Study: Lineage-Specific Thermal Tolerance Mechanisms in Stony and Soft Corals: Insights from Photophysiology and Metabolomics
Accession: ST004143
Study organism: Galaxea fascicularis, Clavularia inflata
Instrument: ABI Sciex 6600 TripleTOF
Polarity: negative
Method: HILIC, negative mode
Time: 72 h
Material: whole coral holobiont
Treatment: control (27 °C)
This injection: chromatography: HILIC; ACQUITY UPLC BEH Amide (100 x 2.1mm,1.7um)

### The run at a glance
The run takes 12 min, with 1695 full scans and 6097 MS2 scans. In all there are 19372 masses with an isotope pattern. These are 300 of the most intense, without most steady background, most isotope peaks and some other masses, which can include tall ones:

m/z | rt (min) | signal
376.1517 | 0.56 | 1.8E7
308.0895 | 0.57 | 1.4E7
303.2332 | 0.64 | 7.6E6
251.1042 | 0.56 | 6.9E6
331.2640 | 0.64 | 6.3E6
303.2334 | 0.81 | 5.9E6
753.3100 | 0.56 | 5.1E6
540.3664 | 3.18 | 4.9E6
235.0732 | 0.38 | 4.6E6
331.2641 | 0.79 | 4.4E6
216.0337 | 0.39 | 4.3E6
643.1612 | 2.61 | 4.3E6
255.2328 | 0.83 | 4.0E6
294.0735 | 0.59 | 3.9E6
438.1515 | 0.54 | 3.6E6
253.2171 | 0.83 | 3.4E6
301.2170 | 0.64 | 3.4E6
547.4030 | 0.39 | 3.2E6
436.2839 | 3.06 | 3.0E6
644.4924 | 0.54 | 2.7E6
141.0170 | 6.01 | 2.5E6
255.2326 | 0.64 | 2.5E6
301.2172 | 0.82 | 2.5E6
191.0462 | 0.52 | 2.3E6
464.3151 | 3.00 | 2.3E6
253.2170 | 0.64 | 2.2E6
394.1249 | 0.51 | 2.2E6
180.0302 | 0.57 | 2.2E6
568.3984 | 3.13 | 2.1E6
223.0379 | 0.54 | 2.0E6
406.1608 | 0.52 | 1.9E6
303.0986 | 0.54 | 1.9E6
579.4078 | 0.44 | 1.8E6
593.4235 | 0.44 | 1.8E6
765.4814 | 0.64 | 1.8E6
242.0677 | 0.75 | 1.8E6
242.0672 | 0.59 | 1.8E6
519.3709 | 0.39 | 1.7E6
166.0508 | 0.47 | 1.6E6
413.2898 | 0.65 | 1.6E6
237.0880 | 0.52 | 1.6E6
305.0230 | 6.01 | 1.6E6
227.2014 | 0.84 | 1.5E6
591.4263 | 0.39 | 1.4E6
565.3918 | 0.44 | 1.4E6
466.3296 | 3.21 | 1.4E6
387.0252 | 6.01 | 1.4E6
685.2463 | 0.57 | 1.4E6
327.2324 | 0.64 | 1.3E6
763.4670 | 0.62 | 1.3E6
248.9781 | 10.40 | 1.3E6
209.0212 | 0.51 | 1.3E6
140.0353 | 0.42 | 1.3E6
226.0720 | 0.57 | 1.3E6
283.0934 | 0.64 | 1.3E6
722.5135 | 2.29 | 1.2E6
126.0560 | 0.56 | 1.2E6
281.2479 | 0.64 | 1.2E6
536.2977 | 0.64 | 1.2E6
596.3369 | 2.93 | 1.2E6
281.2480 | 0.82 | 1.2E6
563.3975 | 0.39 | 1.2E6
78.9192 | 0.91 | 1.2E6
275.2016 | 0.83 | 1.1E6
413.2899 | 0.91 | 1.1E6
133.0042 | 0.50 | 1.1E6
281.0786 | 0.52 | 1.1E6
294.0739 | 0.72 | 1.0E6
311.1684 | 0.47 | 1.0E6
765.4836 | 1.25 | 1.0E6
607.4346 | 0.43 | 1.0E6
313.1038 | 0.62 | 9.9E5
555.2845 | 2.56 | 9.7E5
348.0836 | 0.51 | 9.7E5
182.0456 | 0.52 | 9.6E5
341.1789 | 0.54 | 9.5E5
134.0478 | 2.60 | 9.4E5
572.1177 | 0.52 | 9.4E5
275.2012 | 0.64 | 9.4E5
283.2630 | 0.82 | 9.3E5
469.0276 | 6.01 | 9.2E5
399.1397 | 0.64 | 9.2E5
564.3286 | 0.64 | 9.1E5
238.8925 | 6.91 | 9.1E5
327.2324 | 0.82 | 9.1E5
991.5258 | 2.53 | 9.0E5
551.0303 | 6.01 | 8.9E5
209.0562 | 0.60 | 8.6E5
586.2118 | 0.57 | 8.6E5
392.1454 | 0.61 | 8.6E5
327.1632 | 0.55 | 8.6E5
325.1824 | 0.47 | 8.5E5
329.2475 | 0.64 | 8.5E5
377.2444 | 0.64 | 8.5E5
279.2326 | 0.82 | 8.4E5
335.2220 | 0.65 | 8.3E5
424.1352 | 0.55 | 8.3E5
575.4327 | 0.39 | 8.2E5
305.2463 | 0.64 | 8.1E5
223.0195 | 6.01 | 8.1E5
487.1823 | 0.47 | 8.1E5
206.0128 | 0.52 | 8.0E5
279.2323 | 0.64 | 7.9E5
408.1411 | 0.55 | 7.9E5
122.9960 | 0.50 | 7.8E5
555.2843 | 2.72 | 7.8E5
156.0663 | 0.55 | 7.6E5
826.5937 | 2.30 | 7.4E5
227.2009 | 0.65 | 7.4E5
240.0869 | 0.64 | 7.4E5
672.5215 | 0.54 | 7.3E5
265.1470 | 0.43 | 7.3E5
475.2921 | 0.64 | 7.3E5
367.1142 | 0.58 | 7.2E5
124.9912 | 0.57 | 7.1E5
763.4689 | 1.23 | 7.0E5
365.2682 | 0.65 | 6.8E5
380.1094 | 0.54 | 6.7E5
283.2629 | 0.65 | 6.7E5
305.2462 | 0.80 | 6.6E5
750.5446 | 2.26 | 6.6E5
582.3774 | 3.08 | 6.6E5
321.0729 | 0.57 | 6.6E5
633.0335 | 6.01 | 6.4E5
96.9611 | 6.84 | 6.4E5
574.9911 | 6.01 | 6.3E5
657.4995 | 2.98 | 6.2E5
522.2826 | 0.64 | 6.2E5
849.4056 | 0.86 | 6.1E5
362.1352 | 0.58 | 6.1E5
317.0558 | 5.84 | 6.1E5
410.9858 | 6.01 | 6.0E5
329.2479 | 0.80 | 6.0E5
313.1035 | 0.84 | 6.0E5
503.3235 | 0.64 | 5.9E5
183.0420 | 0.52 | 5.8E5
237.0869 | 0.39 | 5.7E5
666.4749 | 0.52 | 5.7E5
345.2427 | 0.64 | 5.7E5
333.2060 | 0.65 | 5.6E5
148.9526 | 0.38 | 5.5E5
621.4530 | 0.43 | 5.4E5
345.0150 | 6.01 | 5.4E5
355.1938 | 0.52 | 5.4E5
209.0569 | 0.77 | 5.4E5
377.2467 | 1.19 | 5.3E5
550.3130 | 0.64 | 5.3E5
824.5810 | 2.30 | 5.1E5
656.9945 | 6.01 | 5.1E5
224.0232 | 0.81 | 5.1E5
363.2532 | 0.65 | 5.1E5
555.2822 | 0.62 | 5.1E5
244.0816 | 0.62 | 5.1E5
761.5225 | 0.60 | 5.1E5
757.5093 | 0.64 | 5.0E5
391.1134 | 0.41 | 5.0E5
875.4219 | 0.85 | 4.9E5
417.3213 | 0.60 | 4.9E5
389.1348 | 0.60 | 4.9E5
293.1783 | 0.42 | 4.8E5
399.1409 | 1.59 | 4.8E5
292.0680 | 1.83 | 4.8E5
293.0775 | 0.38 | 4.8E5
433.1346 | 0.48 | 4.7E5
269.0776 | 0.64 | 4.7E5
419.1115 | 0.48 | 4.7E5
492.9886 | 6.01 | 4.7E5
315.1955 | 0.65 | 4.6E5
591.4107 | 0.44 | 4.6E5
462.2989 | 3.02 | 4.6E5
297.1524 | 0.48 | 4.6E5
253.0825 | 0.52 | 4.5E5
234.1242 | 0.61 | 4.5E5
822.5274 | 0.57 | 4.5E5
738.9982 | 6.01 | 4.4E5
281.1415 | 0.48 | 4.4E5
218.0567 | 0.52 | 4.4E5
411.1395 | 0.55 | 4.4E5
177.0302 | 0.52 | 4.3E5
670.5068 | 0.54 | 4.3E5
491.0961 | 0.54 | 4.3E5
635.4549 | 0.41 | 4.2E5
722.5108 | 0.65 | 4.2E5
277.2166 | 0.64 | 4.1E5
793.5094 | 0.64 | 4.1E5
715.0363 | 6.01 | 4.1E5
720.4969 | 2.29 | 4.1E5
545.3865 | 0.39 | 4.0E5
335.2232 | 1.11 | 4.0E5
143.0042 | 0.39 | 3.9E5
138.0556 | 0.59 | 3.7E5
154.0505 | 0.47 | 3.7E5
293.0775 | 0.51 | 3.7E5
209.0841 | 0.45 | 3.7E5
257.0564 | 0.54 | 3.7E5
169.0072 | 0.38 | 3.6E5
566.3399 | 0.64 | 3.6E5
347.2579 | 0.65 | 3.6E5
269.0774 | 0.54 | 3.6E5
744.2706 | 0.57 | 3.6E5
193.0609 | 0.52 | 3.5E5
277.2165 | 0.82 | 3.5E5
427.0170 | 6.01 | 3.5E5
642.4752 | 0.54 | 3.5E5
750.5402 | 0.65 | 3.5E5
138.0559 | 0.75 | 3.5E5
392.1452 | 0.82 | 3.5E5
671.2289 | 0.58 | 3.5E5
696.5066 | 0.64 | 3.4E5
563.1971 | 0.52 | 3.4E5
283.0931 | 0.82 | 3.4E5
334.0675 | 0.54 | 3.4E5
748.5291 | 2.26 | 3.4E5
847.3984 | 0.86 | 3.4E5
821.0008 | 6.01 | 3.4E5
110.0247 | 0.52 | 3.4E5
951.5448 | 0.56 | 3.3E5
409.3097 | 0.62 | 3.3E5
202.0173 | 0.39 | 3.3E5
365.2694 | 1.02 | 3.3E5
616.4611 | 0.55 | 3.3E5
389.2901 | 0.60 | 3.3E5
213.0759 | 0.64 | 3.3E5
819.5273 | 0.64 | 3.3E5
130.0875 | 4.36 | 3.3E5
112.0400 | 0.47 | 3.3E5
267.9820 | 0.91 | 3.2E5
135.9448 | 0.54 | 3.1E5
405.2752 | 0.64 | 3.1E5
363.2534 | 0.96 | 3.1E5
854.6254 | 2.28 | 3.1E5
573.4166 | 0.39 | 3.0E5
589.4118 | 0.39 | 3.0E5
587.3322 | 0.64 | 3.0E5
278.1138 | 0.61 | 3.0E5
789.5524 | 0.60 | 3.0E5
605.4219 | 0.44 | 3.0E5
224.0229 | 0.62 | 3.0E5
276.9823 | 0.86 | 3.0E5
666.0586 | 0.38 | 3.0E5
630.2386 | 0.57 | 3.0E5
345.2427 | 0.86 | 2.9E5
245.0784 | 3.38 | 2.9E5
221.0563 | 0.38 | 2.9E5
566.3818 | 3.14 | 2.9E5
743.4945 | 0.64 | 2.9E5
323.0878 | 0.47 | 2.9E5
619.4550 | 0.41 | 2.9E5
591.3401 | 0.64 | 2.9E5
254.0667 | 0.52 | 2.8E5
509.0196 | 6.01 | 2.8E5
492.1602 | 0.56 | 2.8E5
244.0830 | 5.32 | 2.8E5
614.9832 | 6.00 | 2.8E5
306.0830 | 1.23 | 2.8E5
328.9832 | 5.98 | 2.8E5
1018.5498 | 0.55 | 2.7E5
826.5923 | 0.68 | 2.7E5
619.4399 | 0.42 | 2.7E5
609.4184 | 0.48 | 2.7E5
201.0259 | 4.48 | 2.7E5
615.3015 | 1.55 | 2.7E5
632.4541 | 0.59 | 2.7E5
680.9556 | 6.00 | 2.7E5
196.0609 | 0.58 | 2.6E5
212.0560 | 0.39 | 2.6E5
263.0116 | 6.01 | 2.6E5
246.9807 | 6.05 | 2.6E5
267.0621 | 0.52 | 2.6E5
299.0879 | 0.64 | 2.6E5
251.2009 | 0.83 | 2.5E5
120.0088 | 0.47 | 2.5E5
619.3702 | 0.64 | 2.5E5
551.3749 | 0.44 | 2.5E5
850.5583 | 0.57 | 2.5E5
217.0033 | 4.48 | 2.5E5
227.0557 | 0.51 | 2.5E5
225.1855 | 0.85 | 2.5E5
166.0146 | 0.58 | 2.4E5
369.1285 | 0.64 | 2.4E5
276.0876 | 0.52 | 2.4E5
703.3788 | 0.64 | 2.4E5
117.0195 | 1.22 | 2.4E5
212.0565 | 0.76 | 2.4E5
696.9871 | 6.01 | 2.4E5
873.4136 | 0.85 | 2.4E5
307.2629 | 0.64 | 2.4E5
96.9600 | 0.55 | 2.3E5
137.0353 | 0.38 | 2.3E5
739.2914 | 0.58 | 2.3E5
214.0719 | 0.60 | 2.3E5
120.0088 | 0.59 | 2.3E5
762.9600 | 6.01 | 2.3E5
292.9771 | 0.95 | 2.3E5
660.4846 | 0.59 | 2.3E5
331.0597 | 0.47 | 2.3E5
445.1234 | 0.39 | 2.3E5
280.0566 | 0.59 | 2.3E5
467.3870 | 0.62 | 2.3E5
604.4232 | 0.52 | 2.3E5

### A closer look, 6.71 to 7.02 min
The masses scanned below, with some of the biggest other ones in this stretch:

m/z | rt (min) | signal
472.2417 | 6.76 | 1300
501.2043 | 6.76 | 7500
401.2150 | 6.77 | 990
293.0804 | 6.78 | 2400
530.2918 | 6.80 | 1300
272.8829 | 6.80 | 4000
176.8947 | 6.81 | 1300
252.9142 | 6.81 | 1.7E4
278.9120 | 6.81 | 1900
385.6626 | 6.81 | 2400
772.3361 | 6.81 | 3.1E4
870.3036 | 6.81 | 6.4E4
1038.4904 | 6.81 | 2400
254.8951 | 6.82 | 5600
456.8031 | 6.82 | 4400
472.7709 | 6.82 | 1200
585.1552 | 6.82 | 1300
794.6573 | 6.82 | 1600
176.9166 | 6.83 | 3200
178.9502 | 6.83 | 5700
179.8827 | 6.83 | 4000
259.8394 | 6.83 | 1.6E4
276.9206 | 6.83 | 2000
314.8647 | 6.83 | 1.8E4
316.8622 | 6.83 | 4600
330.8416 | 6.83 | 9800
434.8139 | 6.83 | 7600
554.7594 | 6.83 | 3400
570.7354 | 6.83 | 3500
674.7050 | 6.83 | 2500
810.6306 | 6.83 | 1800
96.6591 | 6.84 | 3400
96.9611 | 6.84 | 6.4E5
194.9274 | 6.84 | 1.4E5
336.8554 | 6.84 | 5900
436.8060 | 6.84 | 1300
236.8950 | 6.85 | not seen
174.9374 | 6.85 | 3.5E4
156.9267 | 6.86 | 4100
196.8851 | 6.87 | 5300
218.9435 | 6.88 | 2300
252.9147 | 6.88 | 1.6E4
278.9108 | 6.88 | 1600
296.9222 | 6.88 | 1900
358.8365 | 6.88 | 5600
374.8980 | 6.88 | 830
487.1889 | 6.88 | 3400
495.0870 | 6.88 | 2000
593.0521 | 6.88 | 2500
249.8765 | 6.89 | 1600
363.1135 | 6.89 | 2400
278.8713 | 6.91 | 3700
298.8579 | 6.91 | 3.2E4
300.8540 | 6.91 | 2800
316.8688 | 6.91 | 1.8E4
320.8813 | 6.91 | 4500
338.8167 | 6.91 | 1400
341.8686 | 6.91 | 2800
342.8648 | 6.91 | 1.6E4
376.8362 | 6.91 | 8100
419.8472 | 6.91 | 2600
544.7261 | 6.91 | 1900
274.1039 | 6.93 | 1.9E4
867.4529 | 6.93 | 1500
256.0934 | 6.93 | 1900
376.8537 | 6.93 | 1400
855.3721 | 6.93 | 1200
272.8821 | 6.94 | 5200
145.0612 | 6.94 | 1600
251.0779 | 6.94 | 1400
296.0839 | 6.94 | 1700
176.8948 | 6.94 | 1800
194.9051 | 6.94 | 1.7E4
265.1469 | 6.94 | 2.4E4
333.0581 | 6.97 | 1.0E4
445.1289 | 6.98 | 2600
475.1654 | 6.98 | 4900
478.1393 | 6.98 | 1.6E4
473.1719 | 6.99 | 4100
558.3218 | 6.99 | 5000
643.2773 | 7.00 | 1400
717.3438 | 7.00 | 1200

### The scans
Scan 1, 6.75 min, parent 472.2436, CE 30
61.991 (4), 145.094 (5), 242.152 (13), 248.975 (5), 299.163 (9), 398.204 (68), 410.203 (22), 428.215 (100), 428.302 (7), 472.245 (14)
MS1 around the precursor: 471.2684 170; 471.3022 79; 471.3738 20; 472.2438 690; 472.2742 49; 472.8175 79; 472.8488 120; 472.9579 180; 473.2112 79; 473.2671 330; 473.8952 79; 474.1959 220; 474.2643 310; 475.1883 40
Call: Tentative composition C20H34N5O8-. Confidence 0.85.
Peak assignments:
- m/z 242.152 C11H20N3O3-
- m/z 398.204 C17H28N5O6- (loss of C3H6O2)
- m/z 410.203 C18H28N5O6- (loss of C2H6O2)
- m/z 428.215 C18H30N5O7- (loss of C2H4O)
- m/z 472.245 C20H34N5O8- precursor

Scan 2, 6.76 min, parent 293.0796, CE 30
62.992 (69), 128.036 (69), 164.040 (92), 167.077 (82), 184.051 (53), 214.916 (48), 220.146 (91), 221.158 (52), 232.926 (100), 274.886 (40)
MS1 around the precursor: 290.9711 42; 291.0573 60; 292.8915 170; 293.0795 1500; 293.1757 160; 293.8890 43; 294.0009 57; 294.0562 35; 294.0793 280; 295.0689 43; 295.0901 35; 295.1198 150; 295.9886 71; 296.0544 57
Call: Losses from the precursor: C5H7NO3 to 164.040.

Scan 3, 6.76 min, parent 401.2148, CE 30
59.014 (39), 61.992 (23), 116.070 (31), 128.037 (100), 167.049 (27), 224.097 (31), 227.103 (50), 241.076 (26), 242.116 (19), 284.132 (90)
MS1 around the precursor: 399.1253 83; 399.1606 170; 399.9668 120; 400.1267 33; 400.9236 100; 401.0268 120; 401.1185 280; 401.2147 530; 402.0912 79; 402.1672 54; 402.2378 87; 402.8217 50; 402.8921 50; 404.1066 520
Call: Fragments with one fitting formula: 116.070 C5H10NO2-, 59.014 C2H3O2-.

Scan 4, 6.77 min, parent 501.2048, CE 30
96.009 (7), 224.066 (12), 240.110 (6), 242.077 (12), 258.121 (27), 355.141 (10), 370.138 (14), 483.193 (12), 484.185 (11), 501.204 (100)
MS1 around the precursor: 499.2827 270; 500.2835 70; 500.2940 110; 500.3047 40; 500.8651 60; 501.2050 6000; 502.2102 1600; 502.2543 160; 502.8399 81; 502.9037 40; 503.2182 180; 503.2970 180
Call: Tentatively NC(=O)CCC(NC(=O)C(CCC(N)=O)NC(=O)C(CC(N)=O)NC(=O)C(N)CC(N)=O)C(=O)O or a related isomer (C18H30N8O9, [M-H]-). Confidence 0.52. Likely class: Polypeptides.
Chance of each structure for C18H30N8O9 [M-H]-:
- NC(=O)CCC(NC(=O)C(CCC(N)=O)NC(=O)C(CC(N)=O)NC(=O)C(N)CC(N)=O)C(=O)O 0.37
- other 0.63
Peak assignments:
- m/z 96.009 C4H2NO2-
- m/z 370.138 C14H20N5O7-
- m/z 483.193 C18H27N8O8- (loss of H2O)
- m/z 484.185 C18H26N7O9- (loss of NH3)
- m/z 501.204 C18H29N8O9- precursor

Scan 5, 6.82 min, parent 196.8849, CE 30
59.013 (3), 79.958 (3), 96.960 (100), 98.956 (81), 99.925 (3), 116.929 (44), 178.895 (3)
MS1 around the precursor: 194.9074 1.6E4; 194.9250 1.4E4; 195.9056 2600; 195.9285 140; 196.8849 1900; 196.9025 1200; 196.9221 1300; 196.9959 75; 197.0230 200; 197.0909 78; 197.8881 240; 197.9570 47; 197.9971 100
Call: Reads as inorganic or metal-containing ion. Confidence 0.80. The spectrum may be mixed.

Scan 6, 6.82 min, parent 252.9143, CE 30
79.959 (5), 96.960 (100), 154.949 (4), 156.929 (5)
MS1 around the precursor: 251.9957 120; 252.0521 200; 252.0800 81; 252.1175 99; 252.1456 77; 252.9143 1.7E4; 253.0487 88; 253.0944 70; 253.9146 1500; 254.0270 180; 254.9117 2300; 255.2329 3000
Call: Reads as inorganic or metal-containing ion. Confidence 0.80.

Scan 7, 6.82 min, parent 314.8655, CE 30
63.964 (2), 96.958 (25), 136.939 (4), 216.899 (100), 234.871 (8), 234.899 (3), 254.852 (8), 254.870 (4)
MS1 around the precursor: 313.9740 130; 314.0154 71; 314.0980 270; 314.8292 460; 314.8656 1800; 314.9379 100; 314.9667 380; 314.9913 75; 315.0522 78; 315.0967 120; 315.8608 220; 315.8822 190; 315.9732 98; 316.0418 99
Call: Reads as inorganic or metal-containing ion. Confidence 0.80.

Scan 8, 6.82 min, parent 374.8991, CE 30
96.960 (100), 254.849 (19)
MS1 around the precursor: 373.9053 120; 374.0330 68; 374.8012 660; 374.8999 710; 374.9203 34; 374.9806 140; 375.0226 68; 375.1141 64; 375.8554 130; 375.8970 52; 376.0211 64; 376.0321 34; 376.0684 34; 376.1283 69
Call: Reads as inorganic or metal-containing ion. This scan alone may not settle the call. Confidence 0.75. The spectrum may be mixed.

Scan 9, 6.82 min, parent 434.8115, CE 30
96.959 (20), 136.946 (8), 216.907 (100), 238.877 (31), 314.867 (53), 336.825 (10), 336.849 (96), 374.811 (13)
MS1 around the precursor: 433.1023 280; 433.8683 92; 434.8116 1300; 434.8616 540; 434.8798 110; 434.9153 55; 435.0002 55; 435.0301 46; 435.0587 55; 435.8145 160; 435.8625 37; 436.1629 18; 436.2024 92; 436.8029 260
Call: Reads as inorganic or metal-containing ion. Confidence 0.80.

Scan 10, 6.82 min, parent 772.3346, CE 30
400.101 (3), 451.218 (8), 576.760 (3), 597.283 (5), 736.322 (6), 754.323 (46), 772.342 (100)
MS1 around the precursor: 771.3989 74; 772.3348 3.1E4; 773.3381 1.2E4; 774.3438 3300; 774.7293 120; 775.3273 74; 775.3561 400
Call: Losses from the precursor: H2O to 754.323, 2 H2O to 736.322.

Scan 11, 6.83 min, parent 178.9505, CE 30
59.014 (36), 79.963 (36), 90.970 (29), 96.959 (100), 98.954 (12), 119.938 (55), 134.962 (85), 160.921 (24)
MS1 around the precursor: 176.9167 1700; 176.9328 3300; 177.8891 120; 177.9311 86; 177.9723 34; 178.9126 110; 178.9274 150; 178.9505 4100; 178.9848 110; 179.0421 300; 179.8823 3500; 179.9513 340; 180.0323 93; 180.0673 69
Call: Reads as inorganic or metal-containing ion. Confidence 0.80.

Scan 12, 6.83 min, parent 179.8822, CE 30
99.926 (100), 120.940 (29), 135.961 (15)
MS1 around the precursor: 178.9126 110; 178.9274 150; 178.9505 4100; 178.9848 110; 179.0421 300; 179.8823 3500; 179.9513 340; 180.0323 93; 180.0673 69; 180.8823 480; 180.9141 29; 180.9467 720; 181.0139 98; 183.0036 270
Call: Reads as inorganic or metal-containing ion. Confidence 0.80.

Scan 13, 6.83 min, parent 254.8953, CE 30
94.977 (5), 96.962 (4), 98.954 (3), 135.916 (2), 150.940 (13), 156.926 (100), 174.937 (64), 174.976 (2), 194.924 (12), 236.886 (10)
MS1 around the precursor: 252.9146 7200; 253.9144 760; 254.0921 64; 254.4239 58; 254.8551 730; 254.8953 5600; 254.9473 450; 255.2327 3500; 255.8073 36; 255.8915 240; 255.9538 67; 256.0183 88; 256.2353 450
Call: CH3O9S3-; most likely CH4O9S3 as [M-H]-. No structure assigned. Confidence 0.80.
Chance of each structure for CH4O9S3 [M-H]-:
- methanetrisulfonic acid, O=S(=O)(O)C(S(=O)(=O)O)S(=O)(=O)O 0.40
- other 0.60
Peak assignments:
- m/z 156.926 CHO5S2- (loss of H2O4S)
- m/z 174.937 CH3O6S2- (loss of SO3)
- m/z 236.886 CHO8S3- (loss of H2O)

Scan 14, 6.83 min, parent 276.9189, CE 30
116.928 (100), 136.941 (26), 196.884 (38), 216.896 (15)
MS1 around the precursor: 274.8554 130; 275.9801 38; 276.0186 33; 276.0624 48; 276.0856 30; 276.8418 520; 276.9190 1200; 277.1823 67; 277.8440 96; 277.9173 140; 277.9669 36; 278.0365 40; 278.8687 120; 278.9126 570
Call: Reads as inorganic or metal-containing ion. Confidence 0.80.

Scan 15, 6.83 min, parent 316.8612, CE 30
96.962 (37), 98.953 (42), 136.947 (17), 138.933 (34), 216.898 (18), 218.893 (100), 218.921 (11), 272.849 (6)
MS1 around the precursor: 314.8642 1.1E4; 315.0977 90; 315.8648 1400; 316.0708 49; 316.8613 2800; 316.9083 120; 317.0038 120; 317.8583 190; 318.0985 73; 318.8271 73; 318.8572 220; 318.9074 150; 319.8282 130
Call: Reads as inorganic or metal-containing ion. Confidence 0.80.

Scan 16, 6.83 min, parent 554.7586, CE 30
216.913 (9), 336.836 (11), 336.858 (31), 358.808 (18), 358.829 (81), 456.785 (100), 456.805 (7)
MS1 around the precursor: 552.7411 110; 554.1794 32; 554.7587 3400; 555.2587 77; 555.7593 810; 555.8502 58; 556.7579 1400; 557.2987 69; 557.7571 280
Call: Reads as inorganic or metal-containing ion. This scan alone may not settle the call. Confidence 0.78.

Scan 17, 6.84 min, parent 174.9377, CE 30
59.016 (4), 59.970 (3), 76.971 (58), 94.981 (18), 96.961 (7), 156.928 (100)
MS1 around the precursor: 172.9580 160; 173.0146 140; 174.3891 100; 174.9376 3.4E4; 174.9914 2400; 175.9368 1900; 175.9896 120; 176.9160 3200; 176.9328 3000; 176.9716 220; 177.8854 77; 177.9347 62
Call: Reads as inorganic or metal-containing ion. Confidence 0.80.

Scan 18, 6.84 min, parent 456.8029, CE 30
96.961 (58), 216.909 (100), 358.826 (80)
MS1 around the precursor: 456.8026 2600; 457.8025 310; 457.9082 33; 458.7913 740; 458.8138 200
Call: Reads as inorganic or metal-containing ion. Confidence 0.80.

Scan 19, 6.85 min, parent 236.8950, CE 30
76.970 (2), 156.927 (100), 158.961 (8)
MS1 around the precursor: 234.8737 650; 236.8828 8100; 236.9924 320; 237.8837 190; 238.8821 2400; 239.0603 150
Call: Reads as inorganic or metal-containing ion. Confidence 0.80.

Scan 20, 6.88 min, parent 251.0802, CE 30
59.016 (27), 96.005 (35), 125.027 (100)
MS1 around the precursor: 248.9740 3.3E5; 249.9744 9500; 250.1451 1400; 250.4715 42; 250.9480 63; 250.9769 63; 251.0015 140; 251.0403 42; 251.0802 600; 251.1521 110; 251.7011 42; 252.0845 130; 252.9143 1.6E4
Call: C10H11N4O4-; most likely C10H12N4O4 as [M-H]-. No structure assigned. This scan alone may not settle the call. Confidence 0.77.

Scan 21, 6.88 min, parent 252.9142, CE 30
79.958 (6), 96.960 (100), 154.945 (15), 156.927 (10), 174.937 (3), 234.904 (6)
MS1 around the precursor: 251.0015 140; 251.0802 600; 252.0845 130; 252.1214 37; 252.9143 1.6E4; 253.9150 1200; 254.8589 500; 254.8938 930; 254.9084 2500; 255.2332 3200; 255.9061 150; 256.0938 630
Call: Reads as inorganic or metal-containing ion. Confidence 0.80.

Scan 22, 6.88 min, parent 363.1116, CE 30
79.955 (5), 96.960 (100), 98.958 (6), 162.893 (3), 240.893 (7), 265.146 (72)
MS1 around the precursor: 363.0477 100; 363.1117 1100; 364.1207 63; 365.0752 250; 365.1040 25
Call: Formula candidates: C15H23O8S-, score 0.20; C16H19N4O4S-, score 0.11.

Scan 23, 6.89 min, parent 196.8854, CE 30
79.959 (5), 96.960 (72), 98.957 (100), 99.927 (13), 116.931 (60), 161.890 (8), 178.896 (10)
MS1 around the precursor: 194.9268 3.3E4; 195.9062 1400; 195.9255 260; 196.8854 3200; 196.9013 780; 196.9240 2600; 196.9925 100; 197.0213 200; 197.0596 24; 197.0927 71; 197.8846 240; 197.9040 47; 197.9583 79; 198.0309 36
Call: Reads as inorganic or metal-containing ion. Confidence 0.80. The spectrum may be mixed.

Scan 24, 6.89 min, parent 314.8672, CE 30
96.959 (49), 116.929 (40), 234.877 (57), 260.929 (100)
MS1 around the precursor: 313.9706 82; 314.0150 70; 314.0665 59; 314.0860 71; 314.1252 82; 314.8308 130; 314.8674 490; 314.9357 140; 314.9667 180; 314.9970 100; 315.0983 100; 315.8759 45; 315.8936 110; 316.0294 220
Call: Reads as inorganic or metal-containing ion. This scan alone may not settle the call. Confidence 0.75. The spectrum may be mixed.

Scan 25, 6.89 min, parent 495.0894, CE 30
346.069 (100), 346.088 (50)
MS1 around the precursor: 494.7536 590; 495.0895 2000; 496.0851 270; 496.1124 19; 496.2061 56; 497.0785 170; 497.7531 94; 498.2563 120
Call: C16H23N4O10S2-; most likely C16H24N4O10S2 as [M-H]-. No structure assigned. This scan alone may not settle the call. Confidence 0.78.
Chance of each structure for C16H24N4O10S2 [M-H]-:
- CC(=O)NC(CCC(=O)NC(CSSCC(NC=O)C(=O)O)C(=O)NCC(=O)O)C(=O)O (in silico) 0.12
- other 0.88

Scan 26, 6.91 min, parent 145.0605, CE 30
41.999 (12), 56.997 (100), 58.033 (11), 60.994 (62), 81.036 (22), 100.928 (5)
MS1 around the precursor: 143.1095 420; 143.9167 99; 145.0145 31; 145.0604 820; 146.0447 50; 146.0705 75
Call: Formula candidates: C5H9N2O3-, score 0.81. If right, neutral C5H10N2O3, [M-H]-. Assuming C5H9N2O3-: fragment formulas: 60.994 CHO3-, 56.997 C2HO2-, 41.999 CNO-.

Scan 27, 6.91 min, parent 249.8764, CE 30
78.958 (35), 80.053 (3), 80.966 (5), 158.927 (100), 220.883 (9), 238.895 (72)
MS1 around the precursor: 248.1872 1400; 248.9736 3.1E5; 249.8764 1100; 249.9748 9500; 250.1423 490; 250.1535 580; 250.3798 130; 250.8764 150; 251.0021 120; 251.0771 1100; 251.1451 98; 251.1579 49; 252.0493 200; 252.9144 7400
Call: Reads as inorganic or metal-containing ion. Confidence 0.80. The spectrum may be mixed.

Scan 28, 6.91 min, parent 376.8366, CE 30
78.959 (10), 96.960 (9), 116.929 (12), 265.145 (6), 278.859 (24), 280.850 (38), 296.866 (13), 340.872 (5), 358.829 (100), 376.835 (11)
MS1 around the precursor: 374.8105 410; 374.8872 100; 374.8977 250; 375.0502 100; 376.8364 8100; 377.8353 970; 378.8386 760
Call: Reads as inorganic or metal-containing ion. Confidence 0.80.

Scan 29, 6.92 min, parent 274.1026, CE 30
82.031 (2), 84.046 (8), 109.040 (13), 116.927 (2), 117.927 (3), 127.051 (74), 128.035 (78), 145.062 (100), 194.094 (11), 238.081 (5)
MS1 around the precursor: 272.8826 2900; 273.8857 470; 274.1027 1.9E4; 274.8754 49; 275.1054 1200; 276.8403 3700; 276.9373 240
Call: Ion formula C10H16N3O6-; adduct and structure open. Confidence 1.00. Likely class: Carboxylic acids and derivatives.
Peak assignments:
- m/z 84.046 C4H6NO-
- m/z 109.040 C5H5N2O-
- m/z 127.051 C5H7N2O2-
- m/z 128.035 C5H6NO3-
- m/z 145.062 C5H9N2O3-
- m/z 194.094 C9H12N3O2- (loss of CH4O4)
- m/z 238.081 C10H12N3O4- (loss of 2 H2O)

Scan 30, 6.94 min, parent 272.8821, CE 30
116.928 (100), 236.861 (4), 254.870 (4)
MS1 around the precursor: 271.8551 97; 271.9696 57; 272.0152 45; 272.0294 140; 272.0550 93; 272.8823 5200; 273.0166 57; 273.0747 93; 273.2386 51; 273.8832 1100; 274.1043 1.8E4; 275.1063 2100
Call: Reads as inorganic or metal-containing ion. This scan alone may not settle the call. Confidence 0.78.

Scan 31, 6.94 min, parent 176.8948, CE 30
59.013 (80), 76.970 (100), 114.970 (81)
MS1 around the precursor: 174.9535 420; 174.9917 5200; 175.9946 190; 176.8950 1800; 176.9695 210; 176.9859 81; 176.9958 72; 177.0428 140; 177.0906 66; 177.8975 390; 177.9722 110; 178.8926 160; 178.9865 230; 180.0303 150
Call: Reads as inorganic or metal-containing ion. This scan alone may not settle the call. Confidence 0.78.

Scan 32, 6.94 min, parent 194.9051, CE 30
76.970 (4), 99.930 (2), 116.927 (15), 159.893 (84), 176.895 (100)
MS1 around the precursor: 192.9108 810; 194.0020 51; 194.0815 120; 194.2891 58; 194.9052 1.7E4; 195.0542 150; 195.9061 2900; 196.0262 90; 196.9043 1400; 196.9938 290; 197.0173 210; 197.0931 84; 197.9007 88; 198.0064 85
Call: Reads as inorganic or metal-containing ion. Confidence 0.80.

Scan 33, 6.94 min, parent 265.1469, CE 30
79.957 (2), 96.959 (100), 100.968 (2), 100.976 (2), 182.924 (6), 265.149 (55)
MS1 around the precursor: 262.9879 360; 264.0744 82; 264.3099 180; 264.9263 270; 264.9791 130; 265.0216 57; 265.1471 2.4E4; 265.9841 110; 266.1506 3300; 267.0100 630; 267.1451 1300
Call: C12H25O4S-; most likely C12H26O4S as [M-H]-. No structure assigned. Confidence 0.93. Likely class: Organic sulfuric acids and derivatives.
Peak assignments:
- m/z 96.959 HO4S-
- m/z 265.149 C12H25O4S- precursor

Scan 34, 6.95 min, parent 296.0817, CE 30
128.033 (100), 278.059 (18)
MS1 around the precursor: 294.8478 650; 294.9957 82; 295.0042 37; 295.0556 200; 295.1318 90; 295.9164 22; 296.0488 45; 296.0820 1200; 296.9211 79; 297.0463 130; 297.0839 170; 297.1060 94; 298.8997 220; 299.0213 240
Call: Tentatively gamma-Glutamylglutamine, NC(=O)CCC(NC(=O)CCC(N)C(=O)O)C(=O)O (C10H17N3O6, [M+Na-2H]-). This ion alone may not settle the call. Confidence 0.63.
Peak assignments:
- m/z 128.033 C3H7NNaO3-

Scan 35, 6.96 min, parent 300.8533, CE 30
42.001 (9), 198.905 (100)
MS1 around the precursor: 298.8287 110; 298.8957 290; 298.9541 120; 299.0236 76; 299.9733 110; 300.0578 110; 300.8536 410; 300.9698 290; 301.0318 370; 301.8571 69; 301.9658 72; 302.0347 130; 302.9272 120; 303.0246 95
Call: Reads as inorganic or metal-containing ion. This scan alone may not settle the call. Confidence 0.78. The spectrum may be mixed.

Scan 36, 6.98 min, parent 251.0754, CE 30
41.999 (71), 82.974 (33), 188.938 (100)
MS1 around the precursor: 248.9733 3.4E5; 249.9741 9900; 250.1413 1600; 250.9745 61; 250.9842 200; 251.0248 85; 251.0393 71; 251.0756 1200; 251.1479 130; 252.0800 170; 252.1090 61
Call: Tentative composition C10H11N4O4-. This scan alone may not settle the call.

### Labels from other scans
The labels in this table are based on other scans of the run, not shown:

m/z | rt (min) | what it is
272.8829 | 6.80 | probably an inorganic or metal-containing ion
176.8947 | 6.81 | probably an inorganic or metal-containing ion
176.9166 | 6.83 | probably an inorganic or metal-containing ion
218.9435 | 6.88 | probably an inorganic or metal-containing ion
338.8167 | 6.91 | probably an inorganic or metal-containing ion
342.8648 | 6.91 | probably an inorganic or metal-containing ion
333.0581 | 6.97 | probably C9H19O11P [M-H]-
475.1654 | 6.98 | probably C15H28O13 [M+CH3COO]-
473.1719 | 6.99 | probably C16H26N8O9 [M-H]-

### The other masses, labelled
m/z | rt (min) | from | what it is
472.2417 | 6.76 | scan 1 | tentatively C20H34N5O8-
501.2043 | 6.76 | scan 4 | tentatively NC(=O)CCC(NC(=O)C(CCC(N)=O)NC(=O)C(CC(N)=O)NC(=O)C(N)CC(N)=O)C(=O)O or an isomer, C18H30N8O9 [M-H]-
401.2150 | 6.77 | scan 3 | unknown
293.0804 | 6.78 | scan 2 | unknown
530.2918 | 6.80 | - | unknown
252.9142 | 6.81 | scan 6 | probably an inorganic or metal-containing ion
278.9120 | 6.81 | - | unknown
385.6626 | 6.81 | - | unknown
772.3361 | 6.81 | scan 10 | unknown
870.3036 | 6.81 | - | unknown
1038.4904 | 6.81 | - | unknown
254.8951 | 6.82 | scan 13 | probably CH4O9S3 [M-H]-
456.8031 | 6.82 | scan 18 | probably an inorganic or metal-containing ion
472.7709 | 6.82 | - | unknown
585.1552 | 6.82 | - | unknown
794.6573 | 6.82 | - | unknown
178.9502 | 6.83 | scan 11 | probably an inorganic or metal-containing ion
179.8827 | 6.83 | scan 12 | probably an inorganic or metal-containing ion
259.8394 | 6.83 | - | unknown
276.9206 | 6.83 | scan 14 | probably an inorganic or metal-containing ion
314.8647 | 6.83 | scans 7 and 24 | probably an inorganic or metal-containing ion
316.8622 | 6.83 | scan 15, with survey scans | probably an isotope peak of 314.8647
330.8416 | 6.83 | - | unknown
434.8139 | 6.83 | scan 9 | probably an inorganic or metal-containing ion
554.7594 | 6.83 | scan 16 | probably an inorganic or metal-containing ion
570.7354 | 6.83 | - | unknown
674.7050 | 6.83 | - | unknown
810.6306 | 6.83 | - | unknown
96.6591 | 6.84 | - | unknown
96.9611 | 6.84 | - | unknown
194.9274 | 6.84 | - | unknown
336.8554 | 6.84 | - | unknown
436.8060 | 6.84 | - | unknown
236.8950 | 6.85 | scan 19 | probably an inorganic or metal-containing ion (not in the survey scan, so doubtful)
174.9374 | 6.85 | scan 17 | probably an inorganic or metal-containing ion
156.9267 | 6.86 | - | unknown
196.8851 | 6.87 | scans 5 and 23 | probably an inorganic or metal-containing ion
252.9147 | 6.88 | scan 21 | probably an inorganic or metal-containing ion
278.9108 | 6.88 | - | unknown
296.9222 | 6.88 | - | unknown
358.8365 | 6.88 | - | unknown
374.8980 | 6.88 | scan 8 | probably an inorganic or metal-containing ion
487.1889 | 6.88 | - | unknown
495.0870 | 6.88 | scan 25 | probably C16H24N4O10S2 [M-H]-
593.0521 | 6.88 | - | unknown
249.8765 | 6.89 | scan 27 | probably an inorganic or metal-containing ion
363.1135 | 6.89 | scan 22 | unknown
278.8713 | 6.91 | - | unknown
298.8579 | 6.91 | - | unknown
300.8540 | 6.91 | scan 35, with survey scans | probably an isotope peak of 298.8579
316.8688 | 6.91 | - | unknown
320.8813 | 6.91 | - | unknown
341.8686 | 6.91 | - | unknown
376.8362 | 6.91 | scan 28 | probably an inorganic or metal-containing ion
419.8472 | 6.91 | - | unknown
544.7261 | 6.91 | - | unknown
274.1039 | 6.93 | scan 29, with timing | probably [M-H]- of the molecule that gives 296.0839 (tentatively gamma-Glutamylglutamine)
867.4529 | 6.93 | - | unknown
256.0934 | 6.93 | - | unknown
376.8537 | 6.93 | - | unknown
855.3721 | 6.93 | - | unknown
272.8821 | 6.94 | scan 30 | probably an inorganic or metal-containing ion
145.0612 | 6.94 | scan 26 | unknown
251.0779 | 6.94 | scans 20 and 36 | probably C10H12N4O4 [M-H]-
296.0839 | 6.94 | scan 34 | tentatively gamma-Glutamylglutamine, C10H17N3O6 [M+Na-2H]-
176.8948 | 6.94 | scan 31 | probably an inorganic or metal-containing ion
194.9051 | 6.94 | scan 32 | probably an inorganic or metal-containing ion
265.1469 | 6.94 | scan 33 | probably C12H26O4S [M-H]-
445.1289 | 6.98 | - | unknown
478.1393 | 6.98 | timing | probably [M+NO3]- of the molecule that gives 475.1654 (C15H28O13)
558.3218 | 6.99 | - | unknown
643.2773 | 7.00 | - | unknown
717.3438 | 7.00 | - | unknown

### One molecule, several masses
- At 6.94 min, 2 masses probably come from one molecule, tentatively gamma-Glutamylglutamine (C10H17N3O6): 296.0839 [M+Na-2H]- and 274.1039 [M-H]-.
- At 6.98 min, 2 masses probably come from one molecule, C15H28O13: 475.1654 [M+CH3COO]- and 478.1393 [M+NO3]-.